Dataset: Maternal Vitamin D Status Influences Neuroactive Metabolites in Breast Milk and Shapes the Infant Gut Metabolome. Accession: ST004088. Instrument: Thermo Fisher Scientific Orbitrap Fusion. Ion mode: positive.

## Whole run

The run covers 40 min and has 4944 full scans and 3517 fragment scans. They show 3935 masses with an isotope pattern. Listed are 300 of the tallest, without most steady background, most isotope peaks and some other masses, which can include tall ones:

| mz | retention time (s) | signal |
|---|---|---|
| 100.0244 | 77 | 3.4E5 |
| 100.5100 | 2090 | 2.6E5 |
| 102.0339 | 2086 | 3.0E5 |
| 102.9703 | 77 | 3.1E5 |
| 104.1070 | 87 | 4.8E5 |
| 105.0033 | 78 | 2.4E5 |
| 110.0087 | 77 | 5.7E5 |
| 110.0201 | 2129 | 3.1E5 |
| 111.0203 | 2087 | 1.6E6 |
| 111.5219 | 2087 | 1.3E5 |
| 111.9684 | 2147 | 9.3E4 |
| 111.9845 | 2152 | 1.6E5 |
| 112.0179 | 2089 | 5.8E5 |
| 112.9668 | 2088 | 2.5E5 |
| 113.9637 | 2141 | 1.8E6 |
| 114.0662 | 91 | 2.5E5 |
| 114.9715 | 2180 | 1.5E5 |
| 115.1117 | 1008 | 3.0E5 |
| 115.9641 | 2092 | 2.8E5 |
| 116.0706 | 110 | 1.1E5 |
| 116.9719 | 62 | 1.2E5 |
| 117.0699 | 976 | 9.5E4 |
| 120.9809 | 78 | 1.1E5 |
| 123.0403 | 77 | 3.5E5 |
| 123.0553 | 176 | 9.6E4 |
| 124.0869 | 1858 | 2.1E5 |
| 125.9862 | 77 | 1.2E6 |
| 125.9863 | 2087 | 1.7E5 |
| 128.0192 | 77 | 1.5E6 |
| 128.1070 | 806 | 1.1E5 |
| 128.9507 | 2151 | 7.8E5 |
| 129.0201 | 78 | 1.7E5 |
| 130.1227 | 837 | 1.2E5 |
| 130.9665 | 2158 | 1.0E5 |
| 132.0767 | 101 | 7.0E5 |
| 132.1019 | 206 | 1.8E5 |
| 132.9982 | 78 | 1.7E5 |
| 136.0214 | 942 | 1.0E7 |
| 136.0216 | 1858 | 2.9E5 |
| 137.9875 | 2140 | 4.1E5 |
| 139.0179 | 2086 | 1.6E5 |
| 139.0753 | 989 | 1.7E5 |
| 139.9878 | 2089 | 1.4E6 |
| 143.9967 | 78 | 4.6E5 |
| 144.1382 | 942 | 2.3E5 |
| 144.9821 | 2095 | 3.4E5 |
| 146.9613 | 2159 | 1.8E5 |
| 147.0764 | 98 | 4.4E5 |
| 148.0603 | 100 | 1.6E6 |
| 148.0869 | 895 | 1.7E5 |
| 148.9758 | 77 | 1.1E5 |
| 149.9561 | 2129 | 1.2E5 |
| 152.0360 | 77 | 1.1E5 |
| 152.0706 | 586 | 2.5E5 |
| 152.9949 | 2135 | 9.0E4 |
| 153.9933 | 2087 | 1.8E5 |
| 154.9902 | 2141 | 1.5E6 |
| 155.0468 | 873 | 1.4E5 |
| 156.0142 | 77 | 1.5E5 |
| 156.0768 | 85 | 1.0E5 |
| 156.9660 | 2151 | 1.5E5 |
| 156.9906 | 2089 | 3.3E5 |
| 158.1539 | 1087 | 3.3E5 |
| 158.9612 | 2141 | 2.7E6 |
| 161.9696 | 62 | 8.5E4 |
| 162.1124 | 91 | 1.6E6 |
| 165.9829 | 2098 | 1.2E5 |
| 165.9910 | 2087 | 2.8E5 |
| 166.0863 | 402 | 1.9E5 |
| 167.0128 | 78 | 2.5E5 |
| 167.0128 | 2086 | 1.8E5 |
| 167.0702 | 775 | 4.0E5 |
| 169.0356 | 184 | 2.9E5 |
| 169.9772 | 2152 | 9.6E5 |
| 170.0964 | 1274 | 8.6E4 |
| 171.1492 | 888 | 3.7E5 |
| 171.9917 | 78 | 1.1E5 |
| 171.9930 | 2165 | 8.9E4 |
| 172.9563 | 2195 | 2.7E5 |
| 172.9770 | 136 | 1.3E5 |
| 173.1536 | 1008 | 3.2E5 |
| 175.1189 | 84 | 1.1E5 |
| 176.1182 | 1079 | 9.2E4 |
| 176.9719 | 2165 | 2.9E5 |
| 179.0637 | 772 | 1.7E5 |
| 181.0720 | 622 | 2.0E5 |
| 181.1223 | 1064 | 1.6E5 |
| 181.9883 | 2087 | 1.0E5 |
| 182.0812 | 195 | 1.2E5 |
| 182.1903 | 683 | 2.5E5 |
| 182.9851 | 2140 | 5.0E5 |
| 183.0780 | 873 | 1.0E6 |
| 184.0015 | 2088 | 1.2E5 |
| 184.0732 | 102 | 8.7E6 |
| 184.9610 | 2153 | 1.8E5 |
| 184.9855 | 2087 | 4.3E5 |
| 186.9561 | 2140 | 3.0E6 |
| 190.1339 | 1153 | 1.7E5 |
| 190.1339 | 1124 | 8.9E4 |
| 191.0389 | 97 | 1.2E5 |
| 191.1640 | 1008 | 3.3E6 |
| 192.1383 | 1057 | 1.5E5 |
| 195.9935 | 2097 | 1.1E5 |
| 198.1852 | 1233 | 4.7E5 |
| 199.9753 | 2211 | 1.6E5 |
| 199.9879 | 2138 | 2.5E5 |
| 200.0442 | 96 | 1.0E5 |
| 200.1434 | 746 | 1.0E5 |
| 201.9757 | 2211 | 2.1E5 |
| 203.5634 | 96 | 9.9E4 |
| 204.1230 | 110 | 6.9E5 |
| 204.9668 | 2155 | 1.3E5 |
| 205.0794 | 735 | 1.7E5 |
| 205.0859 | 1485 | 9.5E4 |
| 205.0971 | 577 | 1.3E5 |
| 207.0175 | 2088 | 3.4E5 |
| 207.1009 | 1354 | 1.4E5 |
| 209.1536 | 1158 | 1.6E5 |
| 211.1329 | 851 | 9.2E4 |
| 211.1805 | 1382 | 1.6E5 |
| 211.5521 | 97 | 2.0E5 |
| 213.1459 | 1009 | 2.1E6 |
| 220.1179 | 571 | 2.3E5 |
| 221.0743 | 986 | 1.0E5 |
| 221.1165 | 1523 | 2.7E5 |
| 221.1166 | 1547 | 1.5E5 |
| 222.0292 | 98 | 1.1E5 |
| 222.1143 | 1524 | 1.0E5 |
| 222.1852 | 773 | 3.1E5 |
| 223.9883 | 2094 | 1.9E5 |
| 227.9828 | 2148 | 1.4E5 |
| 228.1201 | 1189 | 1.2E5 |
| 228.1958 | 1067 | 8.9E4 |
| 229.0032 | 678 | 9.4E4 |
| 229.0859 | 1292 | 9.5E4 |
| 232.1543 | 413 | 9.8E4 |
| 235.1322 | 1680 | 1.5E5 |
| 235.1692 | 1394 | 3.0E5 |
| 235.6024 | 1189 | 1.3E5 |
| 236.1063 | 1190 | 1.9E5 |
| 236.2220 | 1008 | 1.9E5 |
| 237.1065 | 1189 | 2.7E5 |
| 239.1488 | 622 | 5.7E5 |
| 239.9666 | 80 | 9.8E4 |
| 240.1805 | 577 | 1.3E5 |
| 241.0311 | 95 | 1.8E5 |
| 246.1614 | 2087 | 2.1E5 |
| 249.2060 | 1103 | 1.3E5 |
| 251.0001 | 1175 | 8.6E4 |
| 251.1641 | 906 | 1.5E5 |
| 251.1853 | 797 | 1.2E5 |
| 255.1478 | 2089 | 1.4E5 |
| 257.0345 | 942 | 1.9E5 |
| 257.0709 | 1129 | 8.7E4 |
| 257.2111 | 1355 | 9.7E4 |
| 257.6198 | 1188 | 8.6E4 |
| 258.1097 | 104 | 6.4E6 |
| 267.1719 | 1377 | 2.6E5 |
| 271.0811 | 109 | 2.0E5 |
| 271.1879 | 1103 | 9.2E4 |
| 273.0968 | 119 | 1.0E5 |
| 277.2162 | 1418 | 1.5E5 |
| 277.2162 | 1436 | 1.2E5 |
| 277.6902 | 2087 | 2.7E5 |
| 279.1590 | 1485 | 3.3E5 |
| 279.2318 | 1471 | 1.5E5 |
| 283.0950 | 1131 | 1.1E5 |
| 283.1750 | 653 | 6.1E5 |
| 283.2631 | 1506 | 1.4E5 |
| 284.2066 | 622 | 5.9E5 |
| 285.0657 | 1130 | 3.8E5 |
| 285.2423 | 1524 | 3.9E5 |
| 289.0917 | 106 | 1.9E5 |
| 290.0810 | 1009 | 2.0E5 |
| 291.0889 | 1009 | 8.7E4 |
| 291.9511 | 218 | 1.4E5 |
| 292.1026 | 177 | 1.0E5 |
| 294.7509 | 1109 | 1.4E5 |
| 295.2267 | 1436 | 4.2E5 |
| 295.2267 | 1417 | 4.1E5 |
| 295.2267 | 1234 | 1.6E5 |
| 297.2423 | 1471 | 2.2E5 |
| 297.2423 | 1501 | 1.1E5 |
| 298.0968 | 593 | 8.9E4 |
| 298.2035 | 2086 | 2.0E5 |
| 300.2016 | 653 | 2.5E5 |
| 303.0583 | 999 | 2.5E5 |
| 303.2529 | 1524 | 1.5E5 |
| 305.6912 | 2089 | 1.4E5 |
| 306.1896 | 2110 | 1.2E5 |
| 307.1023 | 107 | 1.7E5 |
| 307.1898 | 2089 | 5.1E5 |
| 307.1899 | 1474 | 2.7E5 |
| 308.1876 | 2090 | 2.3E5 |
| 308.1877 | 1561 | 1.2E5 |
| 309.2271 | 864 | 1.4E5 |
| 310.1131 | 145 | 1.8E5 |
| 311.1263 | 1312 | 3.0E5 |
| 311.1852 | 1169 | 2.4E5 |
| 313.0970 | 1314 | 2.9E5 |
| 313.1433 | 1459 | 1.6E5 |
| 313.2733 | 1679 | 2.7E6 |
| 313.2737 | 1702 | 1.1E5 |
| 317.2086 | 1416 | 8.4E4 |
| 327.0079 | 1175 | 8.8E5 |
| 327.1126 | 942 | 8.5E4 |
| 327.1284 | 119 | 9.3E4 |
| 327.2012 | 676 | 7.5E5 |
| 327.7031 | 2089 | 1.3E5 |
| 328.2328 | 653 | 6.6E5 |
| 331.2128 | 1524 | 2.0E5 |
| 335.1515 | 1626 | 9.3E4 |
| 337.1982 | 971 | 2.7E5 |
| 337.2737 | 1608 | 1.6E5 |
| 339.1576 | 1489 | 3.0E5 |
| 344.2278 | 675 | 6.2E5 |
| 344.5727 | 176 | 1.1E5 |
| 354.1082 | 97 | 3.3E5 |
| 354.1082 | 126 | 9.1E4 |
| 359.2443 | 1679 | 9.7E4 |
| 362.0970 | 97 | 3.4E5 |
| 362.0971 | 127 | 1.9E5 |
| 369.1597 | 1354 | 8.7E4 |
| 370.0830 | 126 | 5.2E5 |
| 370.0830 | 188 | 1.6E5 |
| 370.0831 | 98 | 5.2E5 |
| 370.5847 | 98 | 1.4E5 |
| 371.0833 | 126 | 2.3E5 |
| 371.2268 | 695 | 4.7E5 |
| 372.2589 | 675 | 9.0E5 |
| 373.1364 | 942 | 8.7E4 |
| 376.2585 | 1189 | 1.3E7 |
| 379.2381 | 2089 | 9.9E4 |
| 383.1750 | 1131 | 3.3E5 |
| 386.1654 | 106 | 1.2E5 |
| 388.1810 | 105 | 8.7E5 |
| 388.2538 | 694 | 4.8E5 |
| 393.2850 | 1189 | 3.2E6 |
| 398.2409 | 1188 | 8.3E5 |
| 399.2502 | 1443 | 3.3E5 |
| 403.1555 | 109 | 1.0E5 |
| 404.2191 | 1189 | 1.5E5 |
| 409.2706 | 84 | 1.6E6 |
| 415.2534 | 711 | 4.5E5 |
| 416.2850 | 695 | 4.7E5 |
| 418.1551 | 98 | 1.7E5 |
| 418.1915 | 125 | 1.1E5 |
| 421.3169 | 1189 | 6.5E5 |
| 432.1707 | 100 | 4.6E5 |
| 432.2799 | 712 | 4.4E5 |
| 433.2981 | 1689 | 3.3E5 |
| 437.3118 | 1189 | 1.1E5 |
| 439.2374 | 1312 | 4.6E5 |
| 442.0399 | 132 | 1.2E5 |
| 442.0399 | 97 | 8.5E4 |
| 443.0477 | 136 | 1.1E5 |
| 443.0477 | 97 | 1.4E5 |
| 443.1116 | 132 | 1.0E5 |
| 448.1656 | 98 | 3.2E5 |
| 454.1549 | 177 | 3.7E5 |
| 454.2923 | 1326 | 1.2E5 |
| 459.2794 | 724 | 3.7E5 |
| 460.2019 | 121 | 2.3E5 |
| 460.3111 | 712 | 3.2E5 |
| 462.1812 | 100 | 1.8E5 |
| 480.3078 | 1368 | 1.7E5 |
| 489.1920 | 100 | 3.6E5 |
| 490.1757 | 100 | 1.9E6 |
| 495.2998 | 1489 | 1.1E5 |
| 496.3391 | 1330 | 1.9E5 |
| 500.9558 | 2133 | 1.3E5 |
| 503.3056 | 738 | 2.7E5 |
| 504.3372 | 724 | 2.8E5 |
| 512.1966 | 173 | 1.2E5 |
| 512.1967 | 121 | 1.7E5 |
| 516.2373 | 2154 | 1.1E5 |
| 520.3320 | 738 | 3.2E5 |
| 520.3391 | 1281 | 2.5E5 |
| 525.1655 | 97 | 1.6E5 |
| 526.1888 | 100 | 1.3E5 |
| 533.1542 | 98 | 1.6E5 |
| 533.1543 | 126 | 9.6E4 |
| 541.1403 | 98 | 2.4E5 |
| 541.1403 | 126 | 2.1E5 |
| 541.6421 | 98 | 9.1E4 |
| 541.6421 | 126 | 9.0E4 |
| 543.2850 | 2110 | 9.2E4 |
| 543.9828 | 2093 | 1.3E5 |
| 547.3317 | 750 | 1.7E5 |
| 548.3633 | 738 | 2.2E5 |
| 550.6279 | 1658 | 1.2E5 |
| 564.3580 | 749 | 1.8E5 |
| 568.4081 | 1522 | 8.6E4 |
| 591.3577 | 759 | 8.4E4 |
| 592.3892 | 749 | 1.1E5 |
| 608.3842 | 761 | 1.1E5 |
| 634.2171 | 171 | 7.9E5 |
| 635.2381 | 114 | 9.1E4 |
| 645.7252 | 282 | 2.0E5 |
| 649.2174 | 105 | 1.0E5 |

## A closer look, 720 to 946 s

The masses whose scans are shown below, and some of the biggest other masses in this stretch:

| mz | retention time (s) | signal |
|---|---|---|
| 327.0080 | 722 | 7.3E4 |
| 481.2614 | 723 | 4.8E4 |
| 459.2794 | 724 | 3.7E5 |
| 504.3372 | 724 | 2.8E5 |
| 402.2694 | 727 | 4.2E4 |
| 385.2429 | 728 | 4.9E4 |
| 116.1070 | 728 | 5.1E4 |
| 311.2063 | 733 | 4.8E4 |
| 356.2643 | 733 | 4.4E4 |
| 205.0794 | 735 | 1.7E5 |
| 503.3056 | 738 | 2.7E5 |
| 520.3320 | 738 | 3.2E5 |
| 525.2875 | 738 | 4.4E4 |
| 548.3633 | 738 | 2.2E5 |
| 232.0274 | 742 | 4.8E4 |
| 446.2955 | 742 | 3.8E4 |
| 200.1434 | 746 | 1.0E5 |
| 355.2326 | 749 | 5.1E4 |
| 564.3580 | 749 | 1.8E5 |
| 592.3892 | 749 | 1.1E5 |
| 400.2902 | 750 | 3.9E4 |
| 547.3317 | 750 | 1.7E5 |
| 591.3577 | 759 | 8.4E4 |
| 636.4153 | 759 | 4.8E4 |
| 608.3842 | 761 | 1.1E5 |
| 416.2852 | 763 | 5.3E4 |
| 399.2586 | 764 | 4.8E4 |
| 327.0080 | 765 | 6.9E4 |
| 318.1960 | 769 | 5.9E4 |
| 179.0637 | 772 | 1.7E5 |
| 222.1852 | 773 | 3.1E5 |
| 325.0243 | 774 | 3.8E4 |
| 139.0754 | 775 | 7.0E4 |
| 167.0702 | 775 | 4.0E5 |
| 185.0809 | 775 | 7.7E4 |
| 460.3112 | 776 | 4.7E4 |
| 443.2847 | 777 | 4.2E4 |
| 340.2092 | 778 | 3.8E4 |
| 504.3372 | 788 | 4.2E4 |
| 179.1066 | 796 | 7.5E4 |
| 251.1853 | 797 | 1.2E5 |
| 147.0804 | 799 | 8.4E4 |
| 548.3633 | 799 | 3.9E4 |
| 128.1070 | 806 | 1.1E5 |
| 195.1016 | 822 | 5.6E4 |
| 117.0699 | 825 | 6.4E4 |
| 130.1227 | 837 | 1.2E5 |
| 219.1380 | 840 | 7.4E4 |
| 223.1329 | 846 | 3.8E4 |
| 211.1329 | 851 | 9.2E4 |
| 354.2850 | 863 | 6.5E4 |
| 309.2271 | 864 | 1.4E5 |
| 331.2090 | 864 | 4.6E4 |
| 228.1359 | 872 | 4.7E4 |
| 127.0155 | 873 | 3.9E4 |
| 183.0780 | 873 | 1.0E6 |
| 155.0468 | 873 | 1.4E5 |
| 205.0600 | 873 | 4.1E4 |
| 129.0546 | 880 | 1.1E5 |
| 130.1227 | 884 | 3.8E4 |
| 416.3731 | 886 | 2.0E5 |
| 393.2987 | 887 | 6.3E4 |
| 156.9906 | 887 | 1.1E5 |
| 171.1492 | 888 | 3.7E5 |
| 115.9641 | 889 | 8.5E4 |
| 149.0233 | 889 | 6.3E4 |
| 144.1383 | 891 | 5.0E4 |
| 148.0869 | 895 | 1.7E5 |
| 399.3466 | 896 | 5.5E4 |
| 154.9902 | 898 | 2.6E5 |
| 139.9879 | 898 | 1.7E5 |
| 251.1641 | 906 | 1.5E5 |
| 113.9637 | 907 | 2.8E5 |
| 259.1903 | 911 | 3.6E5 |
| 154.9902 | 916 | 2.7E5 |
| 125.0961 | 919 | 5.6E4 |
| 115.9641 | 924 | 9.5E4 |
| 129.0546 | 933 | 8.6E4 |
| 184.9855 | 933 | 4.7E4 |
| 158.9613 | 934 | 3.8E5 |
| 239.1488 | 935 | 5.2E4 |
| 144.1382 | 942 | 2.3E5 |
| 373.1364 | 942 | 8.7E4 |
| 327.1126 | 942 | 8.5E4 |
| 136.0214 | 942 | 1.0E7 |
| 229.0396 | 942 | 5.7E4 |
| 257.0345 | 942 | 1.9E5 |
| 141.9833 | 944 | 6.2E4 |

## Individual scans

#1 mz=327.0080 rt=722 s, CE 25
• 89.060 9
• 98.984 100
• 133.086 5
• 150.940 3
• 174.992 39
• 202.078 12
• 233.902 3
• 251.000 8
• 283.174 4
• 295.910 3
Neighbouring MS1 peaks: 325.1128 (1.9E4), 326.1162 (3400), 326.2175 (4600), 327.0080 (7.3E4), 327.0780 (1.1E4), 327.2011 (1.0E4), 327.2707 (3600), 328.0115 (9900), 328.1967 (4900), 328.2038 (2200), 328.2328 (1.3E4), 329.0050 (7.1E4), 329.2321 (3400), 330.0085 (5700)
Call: The ion is C9H19Cl3O4P+. Likely class: Organic phosphoric acids and derivatives.
Structure candidates for C9H18Cl3O4P [M+H]+, most likely first: 28% Tris(1-chloro-2-propyl)phosphate, CC(CCl)OP(=O)(OC(C)CCl)OC(C)CCl; 5% bis(1-chloropropan-2-yl) 2-chloropropyl phosphate, CC(Cl)COP(=O)(OC(C)CCl)OC(C)CCl; 4% Tris(2-chloropropyl) phosphate, CC(Cl)COP(=O)(OCC(C)Cl)OCC(C)Cl; 63% something else

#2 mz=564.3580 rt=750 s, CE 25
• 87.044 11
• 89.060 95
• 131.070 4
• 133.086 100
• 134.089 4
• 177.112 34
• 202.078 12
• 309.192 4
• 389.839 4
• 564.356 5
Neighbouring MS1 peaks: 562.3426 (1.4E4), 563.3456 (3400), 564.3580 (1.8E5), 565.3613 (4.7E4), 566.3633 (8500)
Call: C24H50O13, [M+NH4]+: dodecaethylene glycol or an isomer (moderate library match). OCCOCCOCCOCCOCCOCCOCCOCCOCCOCCOCCOCCO.
Assigned peaks: 564.356 C24H54NO13+ (precursor); 177.112 C8H17O4+; 133.086 C6H13O3+; 131.070 C6H11O3+; 89.060 C4H9O2+; 87.044 C4H7O2+

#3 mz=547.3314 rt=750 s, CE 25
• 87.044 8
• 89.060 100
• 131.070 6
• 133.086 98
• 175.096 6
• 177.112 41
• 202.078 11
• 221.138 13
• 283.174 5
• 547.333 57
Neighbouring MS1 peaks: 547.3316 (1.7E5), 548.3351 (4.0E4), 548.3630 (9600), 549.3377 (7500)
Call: Comes out with scan 2, and the two masses fit one molecule, C24H50O13, as [M+NH4]+ there and [M+H]+ here. The ion is then C24H51O13+.
Assigned peaks: 547.333 C24H51O13+ (precursor); 283.174 C12H27O7+; 221.138 C10H21O5+; 177.112 C8H17O4+; 175.096 C8H15O4+; 133.086 C6H13O3+; 131.070 C6H11O3+; 89.060 C4H9O2+; 87.044 C4H7O2+

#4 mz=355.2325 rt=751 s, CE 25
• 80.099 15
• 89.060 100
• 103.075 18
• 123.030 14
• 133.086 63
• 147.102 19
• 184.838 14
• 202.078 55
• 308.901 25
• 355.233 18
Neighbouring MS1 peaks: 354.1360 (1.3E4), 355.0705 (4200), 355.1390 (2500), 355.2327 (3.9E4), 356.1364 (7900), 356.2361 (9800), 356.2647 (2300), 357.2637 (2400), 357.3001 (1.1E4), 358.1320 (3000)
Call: Ion C16H35O8+, likely [M+H]+ of C16H34O8; structure open.
Assigned peaks: 355.233 C16H35O8+ (precursor); 147.102 C7H15O3+; 133.086 C6H13O3+; 103.075 C5H11O2+; 89.060 C4H9O2+

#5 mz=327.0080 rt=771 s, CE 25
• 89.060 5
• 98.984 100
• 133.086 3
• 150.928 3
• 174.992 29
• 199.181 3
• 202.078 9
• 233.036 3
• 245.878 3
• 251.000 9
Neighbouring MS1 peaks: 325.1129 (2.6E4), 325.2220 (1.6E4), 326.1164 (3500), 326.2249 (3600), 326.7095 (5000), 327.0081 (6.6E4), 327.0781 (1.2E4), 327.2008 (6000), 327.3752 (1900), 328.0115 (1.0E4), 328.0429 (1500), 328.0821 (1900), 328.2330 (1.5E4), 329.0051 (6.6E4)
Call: Ion formula probably C9H19Cl3O4P+.
Structure candidates for C9H18Cl3O4P [M+H]+, most likely first: 19% Tris(2-chloropropyl) phosphate, CC(Cl)COP(=O)(OCC(C)Cl)OCC(C)Cl; 17% Tris(1-chloro-2-propyl)phosphate, CC(CCl)OP(=O)(OC(C)CCl)OC(C)CCl; 6% bis(1-chloropropan-2-yl) 2-chloropropyl phosphate, CC(Cl)COP(=O)(OC(C)CCl)OC(C)CCl; 4% 1-chloropropan-2-yl bis(2-chloropropyl) phosphate, CC(Cl)COP(=O)(OCC(C)Cl)OC(C)CCl; 4% Tris(3-chloropropyl) phosphate, O=P(OCCCCl)(OCCCCl)OCCCCl; 50% something else

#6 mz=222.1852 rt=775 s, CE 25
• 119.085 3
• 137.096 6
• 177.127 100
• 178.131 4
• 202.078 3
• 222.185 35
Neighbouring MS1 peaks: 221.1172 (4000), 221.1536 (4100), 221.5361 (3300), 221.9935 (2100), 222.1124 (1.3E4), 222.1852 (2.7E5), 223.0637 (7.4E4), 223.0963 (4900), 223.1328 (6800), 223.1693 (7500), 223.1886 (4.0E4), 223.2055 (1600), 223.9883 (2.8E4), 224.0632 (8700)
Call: The ion is C14H24NO+.
Assigned peaks: 222.185 C14H24NO+ (precursor); 177.127 C12H17O+; 137.096 C9H13O+

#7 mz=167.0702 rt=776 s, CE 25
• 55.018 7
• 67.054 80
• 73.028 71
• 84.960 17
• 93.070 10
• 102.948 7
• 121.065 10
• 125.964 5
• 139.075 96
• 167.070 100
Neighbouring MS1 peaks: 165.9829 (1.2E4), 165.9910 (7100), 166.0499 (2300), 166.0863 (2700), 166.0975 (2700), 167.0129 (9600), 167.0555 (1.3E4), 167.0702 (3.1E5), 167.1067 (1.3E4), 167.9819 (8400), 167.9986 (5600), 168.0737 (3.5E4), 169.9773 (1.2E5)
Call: The ion is C9H11O3+.
Assigned peaks: 167.070 C9H11O3+ (precursor); 139.075 C8H11O2+; 121.065 C8H9O+; 93.070 C7H9+; 73.028 C3H5O2+; 67.054 C5H7+; 55.018 C3H3O+

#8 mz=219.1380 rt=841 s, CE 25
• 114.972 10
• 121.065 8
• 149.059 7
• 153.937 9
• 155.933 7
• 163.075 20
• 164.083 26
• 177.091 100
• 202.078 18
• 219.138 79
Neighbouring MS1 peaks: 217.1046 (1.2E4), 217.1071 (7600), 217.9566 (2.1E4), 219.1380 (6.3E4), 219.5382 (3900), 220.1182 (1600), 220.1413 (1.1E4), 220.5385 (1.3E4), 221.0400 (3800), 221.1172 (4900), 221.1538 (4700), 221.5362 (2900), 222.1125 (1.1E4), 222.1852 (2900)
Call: The ion is C14H19O2+.
Structure candidates for C14H18O2 [M+H]+, most likely first: 23% 2,2,7,7-tetramethyl-3,6-dihydrofuro[3,2-g][1]benzofuran, CC1(C)Cc2ccc3c(c2O1)OC(C)(C)C3; 17% 2,2-dimethyl-7-(2-methylprop-2-enoxy)-3H-1-benzofuran, C=C(C)COc1cccc2c1OC(C)(C)C2; 60% something else
Assigned peaks: 219.138 C14H19O2+ (precursor); 177.091 C11H13O2+; 164.083 C10H12O2+•; 163.075 C10H11O2+; 149.059 C9H9O2+; 121.065 C8H9O+

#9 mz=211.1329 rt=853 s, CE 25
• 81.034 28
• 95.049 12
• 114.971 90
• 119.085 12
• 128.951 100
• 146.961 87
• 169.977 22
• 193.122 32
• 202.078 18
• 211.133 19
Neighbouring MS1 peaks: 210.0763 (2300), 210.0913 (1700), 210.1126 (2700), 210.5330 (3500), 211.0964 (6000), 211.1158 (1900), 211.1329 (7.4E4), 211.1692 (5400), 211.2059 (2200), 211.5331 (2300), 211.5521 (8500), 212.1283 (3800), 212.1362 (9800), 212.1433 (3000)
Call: Ion formula probably C12H19O3+. Much of the strong signal is not assigned to this ion.

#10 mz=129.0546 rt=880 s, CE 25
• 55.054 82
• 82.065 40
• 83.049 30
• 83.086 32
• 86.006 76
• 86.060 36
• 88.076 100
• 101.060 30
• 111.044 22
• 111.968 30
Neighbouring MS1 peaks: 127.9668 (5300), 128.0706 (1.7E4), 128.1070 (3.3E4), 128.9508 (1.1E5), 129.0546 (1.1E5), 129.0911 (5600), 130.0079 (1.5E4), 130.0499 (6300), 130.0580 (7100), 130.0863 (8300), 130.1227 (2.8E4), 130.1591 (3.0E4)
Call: The ion is C6H9O3+. Much of the strong signal is not assigned to this ion. The spectrum may be mixed.

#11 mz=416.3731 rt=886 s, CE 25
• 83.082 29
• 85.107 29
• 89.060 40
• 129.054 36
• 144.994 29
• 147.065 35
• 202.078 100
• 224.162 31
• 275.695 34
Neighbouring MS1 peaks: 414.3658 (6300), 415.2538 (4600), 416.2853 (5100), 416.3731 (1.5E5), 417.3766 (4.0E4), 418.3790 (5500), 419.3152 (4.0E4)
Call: Ion formula probably C24H50NO4+. This scan alone may not settle the call.

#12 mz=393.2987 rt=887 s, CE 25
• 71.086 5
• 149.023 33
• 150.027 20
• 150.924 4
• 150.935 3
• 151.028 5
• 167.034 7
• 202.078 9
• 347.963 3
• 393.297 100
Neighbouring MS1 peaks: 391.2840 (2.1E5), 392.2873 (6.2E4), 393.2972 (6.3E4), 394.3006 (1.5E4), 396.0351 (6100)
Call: Ion formula probably C22H42NaO4+. This scan alone may not settle the call.

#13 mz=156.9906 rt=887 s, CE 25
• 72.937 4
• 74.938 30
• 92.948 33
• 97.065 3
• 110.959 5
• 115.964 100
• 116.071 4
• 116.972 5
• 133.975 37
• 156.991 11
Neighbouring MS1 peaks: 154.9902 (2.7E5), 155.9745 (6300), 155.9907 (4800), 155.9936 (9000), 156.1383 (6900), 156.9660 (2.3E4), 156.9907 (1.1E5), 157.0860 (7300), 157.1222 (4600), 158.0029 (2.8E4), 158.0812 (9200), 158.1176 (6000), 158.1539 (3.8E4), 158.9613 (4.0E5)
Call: Likely inorganic or metal-containing ion.

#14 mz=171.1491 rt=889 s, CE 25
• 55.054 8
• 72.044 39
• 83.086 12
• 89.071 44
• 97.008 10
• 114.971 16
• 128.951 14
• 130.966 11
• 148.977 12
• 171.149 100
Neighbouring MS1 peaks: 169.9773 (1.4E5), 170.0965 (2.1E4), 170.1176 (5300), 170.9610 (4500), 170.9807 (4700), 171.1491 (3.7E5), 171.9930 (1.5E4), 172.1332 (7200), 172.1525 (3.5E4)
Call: Ion C9H19N2O+, likely [M+H]+ of C9H18N2O; structure open.
Assigned peaks: 171.149 C9H19N2O+ (precursor); 89.071 C3H9N2O+; 83.086 C6H11+; 72.044 C3H6NO+; 55.054 C4H7+

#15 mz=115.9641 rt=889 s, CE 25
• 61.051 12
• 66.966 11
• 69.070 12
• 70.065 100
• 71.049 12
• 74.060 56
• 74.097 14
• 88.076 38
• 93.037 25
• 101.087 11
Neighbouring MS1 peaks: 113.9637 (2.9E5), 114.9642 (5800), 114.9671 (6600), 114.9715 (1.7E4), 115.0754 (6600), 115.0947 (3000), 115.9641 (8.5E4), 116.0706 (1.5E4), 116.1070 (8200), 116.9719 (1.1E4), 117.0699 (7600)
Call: Formula: undetermined. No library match.

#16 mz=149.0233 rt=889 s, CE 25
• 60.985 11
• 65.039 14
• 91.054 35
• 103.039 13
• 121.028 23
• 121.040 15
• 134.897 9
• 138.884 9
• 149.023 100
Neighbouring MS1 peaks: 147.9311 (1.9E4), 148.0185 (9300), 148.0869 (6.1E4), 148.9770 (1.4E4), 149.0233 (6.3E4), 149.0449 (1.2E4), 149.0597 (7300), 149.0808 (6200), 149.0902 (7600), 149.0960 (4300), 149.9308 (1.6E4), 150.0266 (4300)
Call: The ion is C8H5O3+.

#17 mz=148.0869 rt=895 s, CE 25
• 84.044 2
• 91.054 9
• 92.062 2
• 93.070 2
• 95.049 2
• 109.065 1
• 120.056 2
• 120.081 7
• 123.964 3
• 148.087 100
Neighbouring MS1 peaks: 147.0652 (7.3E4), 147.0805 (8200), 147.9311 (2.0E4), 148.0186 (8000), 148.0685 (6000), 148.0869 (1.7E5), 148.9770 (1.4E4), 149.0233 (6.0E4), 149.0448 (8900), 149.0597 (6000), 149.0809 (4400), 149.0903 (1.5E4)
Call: Ion C8H10N3+, likely [M+H]+ of C8H9N3; structure open.

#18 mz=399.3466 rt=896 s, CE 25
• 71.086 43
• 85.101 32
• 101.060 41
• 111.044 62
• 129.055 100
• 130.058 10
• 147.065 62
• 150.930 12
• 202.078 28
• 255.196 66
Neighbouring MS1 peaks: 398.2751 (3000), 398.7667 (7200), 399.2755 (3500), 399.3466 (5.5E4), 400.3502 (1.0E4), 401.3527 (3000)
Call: Ion C24H47O4+, likely [M+H]+ of C24H46O4; structure open.
Structure candidates for C24H46O4 [M+H]+, most likely first: 21% bis(7-methyloctyl) hexanedioate, CC(C)CCCCCCOC(=O)CCCCC(=O)OCCCCCCC(C)C; 5% bis(3,5,5-trimethylhexyl) hexanedioate, CC(CCOC(=O)CCCCC(=O)OCCC(C)CC(C)(C)C)CC(C)(C)C; 74% something else
Assigned peaks: 255.196 C15H27O3+; 147.065 C6H11O4+; 129.055 C6H9O3+; 111.044 C6H7O2+; 101.060 C5H9O2+; 85.101 C6H13+; 71.086 C5H11+

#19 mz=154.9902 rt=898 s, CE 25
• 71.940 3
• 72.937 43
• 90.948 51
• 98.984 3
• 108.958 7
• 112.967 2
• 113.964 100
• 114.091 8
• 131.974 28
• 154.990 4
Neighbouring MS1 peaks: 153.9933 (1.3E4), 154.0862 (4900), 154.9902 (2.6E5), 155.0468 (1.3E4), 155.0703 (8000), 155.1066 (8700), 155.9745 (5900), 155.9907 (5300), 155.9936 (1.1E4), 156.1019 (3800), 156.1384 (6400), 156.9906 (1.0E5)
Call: Likely inorganic or metal-containing ion.

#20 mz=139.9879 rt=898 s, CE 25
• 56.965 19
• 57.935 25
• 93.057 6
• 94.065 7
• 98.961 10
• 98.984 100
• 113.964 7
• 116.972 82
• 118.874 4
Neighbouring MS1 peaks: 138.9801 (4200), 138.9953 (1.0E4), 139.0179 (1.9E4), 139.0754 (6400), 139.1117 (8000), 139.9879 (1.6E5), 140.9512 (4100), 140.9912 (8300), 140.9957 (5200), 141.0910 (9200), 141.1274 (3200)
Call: Likely inorganic or metal-containing ion.

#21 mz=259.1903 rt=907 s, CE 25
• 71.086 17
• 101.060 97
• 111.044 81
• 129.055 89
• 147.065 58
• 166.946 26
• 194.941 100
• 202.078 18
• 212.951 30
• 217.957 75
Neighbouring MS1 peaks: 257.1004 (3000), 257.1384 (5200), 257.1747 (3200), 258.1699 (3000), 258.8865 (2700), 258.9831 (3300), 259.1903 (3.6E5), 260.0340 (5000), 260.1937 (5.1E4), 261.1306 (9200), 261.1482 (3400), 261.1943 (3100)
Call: Ion C14H27O4+, likely [M+H]+ of C14H26O4; structure open.
Structure candidates for C14H26O4 [M+H]+, most likely first: 12% Mono(2-ethylhexyl) adipate, CCCCC(CC)COC(=O)CCCCC(=O)O; 6% Diisobutyl adipate, CC(C)COC(=O)CCCCC(=O)OCC(C)C; 4% dibutyladipate, CCCCOC(=O)CCCCC(=O)OCCCC; 78% something else
Assigned peaks: 147.065 C6H11O4+; 129.055 C6H9O3+; 111.044 C6H7O2+; 101.060 C5H9O2+; 71.086 C5H11+

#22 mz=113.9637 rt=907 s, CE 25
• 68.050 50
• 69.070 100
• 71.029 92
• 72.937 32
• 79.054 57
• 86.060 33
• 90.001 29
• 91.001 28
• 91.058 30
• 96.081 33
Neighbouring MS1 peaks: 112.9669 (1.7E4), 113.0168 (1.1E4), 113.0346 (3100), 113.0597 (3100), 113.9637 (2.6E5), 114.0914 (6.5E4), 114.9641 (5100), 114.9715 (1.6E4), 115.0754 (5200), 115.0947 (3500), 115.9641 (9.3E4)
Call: Formula: undetermined. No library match.

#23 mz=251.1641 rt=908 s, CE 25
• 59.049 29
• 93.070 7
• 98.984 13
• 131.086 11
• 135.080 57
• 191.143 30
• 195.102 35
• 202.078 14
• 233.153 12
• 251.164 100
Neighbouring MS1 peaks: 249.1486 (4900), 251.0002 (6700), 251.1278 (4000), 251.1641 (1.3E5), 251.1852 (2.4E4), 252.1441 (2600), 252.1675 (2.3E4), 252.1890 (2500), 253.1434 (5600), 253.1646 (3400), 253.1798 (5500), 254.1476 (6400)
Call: The ion is C15H23O3+.
Assigned peaks: 251.164 C15H23O3+ (precursor); 233.153 C15H21O2+; 195.102 C11H15O3+; 191.143 C13H19O+; 135.080 C9H11O+; 131.086 C10H11+; 93.070 C7H9+; 59.049 C3H7O+

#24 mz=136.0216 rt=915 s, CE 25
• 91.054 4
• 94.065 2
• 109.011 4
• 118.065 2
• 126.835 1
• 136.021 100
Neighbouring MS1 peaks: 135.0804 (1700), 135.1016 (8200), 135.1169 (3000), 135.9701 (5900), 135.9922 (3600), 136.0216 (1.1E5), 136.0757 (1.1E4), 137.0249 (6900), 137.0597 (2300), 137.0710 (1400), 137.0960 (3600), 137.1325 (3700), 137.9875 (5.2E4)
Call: Ion formula probably C7H6NS+.

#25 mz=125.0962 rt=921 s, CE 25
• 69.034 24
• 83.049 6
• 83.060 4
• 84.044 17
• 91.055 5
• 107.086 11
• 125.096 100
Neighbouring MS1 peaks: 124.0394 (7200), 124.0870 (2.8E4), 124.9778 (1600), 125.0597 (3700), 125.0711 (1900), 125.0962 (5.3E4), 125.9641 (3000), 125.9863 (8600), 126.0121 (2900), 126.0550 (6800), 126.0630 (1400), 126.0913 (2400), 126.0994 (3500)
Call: Ion C8H13O+, likely [M+H]+ of C8H12O; structure open. Likely class: Organooxygen compounds.
Structure candidates for C8H12O [M+H]+, most likely first: 25% 3,5-Dimethyl-2-cyclohexen-1-one, CC1=CC(=O)CC(C)C1; 7% 3,4,4-Trimethyl-2-cyclopenten-1-one, CC1=CC(=O)CC1(C)C; 6% 3,5,5-trimethyl-2-cyclopenten-1-one, CC1=CC(=O)C(C)(C)C1; 5% 2-methylhepta-2,5-dien-4-one, CC=CC(=O)C=C(C)C; 5% 3,6-dimethylcyclohex-2-en-1-one, CC1=CC(=O)C(C)CC1; 52% something else
Assigned peaks: 125.096 C8H13O+ (precursor); 107.086 C8H11+; 91.055 C7H7+; 83.049 C5H7O+; 69.034 C4H5O+

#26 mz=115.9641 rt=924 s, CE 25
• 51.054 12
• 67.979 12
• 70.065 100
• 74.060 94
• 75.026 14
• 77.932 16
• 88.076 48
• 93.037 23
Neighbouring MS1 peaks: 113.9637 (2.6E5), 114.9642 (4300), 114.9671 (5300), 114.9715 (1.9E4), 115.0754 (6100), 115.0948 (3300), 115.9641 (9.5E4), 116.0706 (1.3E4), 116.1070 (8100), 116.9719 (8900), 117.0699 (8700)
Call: Formula: undetermined. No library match.

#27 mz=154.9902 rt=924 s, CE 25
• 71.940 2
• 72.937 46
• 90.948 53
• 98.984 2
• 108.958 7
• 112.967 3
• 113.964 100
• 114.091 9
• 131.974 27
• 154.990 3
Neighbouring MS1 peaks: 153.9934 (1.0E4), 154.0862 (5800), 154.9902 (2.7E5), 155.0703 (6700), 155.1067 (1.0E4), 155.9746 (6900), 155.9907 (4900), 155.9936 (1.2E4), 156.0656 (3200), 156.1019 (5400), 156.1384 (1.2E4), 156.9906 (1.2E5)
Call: Likely inorganic or metal-containing ion.

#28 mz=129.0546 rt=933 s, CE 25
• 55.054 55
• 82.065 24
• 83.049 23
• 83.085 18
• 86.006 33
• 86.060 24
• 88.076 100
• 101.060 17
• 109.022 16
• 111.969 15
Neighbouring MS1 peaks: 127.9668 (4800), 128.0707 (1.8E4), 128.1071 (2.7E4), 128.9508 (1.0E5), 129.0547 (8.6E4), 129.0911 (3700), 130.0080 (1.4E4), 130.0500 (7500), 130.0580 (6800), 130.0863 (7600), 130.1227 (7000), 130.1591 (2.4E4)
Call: The ion is C6H9O3+. Much of the strong signal is not assigned to this ion. The spectrum may be mixed.

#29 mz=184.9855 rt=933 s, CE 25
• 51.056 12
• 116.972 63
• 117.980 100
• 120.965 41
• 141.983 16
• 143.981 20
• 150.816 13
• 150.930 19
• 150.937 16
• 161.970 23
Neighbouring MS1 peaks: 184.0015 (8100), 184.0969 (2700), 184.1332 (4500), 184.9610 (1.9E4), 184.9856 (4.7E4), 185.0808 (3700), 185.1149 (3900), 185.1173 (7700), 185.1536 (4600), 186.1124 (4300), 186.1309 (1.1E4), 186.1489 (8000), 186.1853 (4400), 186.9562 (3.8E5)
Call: Likely inorganic or metal-containing ion.

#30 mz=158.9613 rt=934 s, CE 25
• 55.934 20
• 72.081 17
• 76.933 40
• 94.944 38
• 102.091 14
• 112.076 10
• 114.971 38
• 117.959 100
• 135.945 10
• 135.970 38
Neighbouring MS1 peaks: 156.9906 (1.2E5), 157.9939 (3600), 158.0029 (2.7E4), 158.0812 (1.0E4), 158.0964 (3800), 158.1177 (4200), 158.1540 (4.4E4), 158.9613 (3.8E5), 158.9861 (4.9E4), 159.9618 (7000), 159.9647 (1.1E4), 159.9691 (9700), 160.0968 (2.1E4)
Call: Likely salt cluster ion.

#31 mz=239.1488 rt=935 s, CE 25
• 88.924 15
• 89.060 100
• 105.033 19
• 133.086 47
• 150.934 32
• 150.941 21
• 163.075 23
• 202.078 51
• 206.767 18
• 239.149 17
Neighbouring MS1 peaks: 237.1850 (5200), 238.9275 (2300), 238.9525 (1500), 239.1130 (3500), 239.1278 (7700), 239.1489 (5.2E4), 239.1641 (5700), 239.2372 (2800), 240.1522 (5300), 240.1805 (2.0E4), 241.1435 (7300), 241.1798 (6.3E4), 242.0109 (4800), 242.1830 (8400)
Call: [M+H]+ of C10H22O6; best candidate, uncertain: pentaethylene glycol, OCCOCCOCCOCCOCCO.

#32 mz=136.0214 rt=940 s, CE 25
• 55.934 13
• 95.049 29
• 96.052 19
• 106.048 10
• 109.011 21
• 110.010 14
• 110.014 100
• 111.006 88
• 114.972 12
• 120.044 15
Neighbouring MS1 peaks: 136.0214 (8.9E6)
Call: Ion formula probably C7H6NS+. Much of the strong signal is not assigned to this ion.

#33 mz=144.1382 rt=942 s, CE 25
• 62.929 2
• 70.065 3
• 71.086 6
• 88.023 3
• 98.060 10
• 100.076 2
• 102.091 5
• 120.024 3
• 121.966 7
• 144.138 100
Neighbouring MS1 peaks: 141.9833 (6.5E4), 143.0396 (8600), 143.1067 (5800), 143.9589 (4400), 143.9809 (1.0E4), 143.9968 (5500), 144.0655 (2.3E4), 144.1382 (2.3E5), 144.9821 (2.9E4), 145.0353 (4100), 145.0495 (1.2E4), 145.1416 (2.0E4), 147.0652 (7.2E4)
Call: Ion C8H18NO+, likely [M+H]+ of C8H17NO; structure open.

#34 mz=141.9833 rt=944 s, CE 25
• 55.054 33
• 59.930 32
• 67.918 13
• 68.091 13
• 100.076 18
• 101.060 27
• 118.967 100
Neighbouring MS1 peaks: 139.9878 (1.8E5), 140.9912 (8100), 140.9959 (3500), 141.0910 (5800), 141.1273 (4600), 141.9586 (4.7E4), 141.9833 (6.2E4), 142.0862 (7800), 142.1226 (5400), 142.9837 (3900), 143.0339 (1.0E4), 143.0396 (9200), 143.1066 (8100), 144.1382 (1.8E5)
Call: Formula: undetermined. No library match. The spectrum may be mixed.

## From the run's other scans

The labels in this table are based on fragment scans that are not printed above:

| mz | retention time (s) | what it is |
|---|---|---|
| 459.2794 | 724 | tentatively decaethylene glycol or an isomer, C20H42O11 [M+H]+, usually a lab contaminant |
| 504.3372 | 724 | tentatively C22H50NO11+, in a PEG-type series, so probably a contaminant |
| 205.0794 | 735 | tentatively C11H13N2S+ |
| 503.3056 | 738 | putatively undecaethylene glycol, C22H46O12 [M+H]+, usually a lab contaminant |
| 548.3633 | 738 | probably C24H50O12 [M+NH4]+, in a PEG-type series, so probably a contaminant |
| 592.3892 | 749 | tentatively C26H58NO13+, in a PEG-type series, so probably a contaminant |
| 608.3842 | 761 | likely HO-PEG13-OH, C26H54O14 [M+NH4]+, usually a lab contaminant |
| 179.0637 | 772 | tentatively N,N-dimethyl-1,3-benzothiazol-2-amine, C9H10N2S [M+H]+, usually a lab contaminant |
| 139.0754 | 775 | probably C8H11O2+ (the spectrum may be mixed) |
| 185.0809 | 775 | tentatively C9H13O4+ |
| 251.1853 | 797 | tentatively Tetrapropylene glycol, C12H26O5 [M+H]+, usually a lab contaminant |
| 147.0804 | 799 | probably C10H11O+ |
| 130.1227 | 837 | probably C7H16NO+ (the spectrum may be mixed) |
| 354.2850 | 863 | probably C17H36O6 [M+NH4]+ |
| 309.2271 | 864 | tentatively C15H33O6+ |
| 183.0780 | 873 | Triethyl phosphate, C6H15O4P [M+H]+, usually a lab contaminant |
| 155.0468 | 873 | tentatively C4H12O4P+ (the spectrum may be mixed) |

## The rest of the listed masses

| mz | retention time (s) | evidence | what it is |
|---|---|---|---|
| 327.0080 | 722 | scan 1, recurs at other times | C9H19Cl3O4P+ (perhaps background, or a peak's tail) |
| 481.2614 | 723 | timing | probably [M+Na]+ of the molecule that gives 459.2794 (tentatively decaethylene glycol or an isomer), usually a lab contaminant |
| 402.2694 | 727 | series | probably a PEG-type polymer or detergent, one of a series 44.026 Da apart in neutral mass |
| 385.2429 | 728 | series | probably a PEG-type polymer or detergent, one of a series 44.026 Da apart in neutral mass |
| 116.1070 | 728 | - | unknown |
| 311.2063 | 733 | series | probably a PEG-type polymer or detergent, one of a series 44.026 Da apart in neutral mass |
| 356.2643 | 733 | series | probably a PEG-type polymer or detergent, one of a series 44.026 Da apart in neutral mass |
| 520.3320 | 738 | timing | probably [M+NH4]+ of the molecule that gives 503.3056 (putatively undecaethylene glycol), usually a lab contaminant |
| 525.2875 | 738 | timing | probably [M+Na]+ of the molecule that gives 503.3056 (putatively undecaethylene glycol), usually a lab contaminant |
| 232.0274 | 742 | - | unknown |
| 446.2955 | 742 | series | probably a PEG-type polymer or detergent, one of a series 44.026 Da apart in neutral mass |
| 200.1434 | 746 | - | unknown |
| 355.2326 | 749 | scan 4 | probably C16H34O8 [M+H]+, in a PEG-type series, so probably a contaminant |
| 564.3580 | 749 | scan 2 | tentatively dodecaethylene glycol or an isomer, C24H50O13 [M+NH4]+, usually a lab contaminant |
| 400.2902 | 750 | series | probably a PEG-type polymer or detergent, one of a series 44.026 Da apart in neutral mass |
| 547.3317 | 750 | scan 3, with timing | probably [M+H]+ of the molecule that gives 564.3580 (tentatively dodecaethylene glycol or an isomer), usually a lab contaminant |
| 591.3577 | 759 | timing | probably [M+H]+ of the molecule that gives 608.3842 (likely HO-PEG13-OH), usually a lab contaminant |
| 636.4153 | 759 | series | probably a PEG-type polymer or detergent, one of a series 44.026 Da apart in neutral mass |
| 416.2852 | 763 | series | probably a PEG-type polymer or detergent, one of a series 44.026 Da apart in neutral mass |
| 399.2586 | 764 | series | probably a PEG-type polymer or detergent, one of a series 44.026 Da apart in neutral mass |
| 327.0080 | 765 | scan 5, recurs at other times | tentatively C9H19Cl3O4P+ (perhaps background, or a peak's tail) |
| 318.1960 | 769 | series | probably a PEG-type polymer or detergent, one of a series 44.026 Da apart in neutral mass |
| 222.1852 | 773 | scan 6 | C14H24NO+ |
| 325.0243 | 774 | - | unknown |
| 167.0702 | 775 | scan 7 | C9H11O3+ |
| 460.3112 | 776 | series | probably a PEG-type polymer or detergent, one of a series 44.026 Da apart in neutral mass |
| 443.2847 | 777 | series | probably a PEG-type polymer or detergent, one of a series 44.026 Da apart in neutral mass |
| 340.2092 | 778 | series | probably a PEG-type polymer or detergent, one of a series 44.026 Da apart in neutral mass |
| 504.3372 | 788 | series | probably a PEG-type polymer or detergent, one of a series 44.026 Da apart in neutral mass |
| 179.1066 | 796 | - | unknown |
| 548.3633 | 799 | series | probably a PEG-type polymer or detergent, one of a series 44.026 Da apart in neutral mass |
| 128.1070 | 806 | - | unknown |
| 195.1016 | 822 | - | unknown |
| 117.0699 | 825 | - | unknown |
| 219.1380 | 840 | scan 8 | C14H19O2+ |
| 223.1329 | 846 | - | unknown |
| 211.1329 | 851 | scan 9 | tentatively C12H19O3+ (the spectrum may be mixed) |
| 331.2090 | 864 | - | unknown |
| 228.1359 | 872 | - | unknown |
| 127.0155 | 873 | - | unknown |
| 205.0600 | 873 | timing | probably [M+Na]+ of the molecule that gives 183.0780 (Triethyl phosphate), usually a lab contaminant |
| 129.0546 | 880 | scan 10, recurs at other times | probably C6H9O3+ (the spectrum may be mixed) (perhaps background, or a peak's tail) |
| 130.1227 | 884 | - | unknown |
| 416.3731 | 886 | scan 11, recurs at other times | tentatively C24H50NO4+ (perhaps background, or a peak's tail) |
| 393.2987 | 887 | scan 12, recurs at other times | tentatively C22H42NaO4+ (perhaps background, or a peak's tail) |
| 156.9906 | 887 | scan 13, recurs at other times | probably an inorganic or metal-containing ion (perhaps background, or a peak's tail) |
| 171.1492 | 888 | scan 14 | probably C9H18N2O [M+H]+ |
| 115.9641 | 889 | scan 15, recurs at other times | unknown (perhaps background, or a peak's tail) |
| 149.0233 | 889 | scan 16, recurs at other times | probably C8H5O3+ (perhaps background, or a peak's tail) |
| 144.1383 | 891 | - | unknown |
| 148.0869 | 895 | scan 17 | probably C8H9N3 [M+H]+ |
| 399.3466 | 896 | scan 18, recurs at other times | probably C24H46O4 [M+H]+ (perhaps background, or a peak's tail) |
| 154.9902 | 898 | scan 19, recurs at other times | probably an inorganic or metal-containing ion (perhaps background, or a peak's tail) |
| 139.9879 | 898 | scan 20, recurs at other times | probably an inorganic or metal-containing ion (perhaps background, or a peak's tail) |
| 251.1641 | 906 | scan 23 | C15H23O3+ |
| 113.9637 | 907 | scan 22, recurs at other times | unknown (perhaps background, or a peak's tail) |
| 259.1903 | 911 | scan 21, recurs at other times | probably C14H26O4 [M+H]+ (perhaps background, or a peak's tail) |
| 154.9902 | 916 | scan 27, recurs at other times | probably an inorganic or metal-containing ion (perhaps background, or a peak's tail) |
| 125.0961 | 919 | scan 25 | probably C8H12O [M+H]+ |
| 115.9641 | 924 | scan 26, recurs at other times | unknown (perhaps background, or a peak's tail) |
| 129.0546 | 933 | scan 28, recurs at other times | probably C6H9O3+ (the spectrum may be mixed) (perhaps background, or a peak's tail) |
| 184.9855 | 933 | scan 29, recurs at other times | probably an inorganic or metal-containing ion (perhaps background, or a peak's tail) |
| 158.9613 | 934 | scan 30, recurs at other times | probably a salt cluster ion (perhaps background, or a peak's tail) |
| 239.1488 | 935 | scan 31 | tentatively pentaethylene glycol, C10H22O6 [M+H]+, usually a lab contaminant |
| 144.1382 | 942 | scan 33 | probably C8H17NO [M+H]+ |
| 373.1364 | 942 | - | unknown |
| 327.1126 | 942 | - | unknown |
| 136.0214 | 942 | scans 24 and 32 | tentatively C7H6NS+ |
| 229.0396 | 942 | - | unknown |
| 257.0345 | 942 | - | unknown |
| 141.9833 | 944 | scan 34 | unknown |

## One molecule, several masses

- At 724 s, 2 masses probably come from one molecule, tentatively decaethylene glycol or an isomer (C20H42O11), usually a lab contaminant: 459.2794 [M+H]+ and 481.2614 [M+Na]+.
- At 738 s, 3 masses probably come from one molecule, putatively undecaethylene glycol (C22H46O12), usually a lab contaminant: 503.3056 [M+H]+, 525.2875 [M+Na]+ and 520.3320 [M+NH4]+.
- At 749 s, 2 masses probably come from one molecule, tentatively dodecaethylene glycol or an isomer (C24H50O13), usually a lab contaminant: 564.3580 [M+NH4]+ and 547.3317 [M+H]+.
- At 761 s, 2 masses probably come from one molecule, likely HO-PEG13-OH (C26H54O14), usually a lab contaminant: 608.3842 [M+NH4]+ and 591.3577 [M+H]+.
- At 873 s, 2 masses probably come from one molecule, Triethyl phosphate (C6H15O4P), usually a lab contaminant: 183.0780 [M+H]+ and 205.0600 [M+Na]+.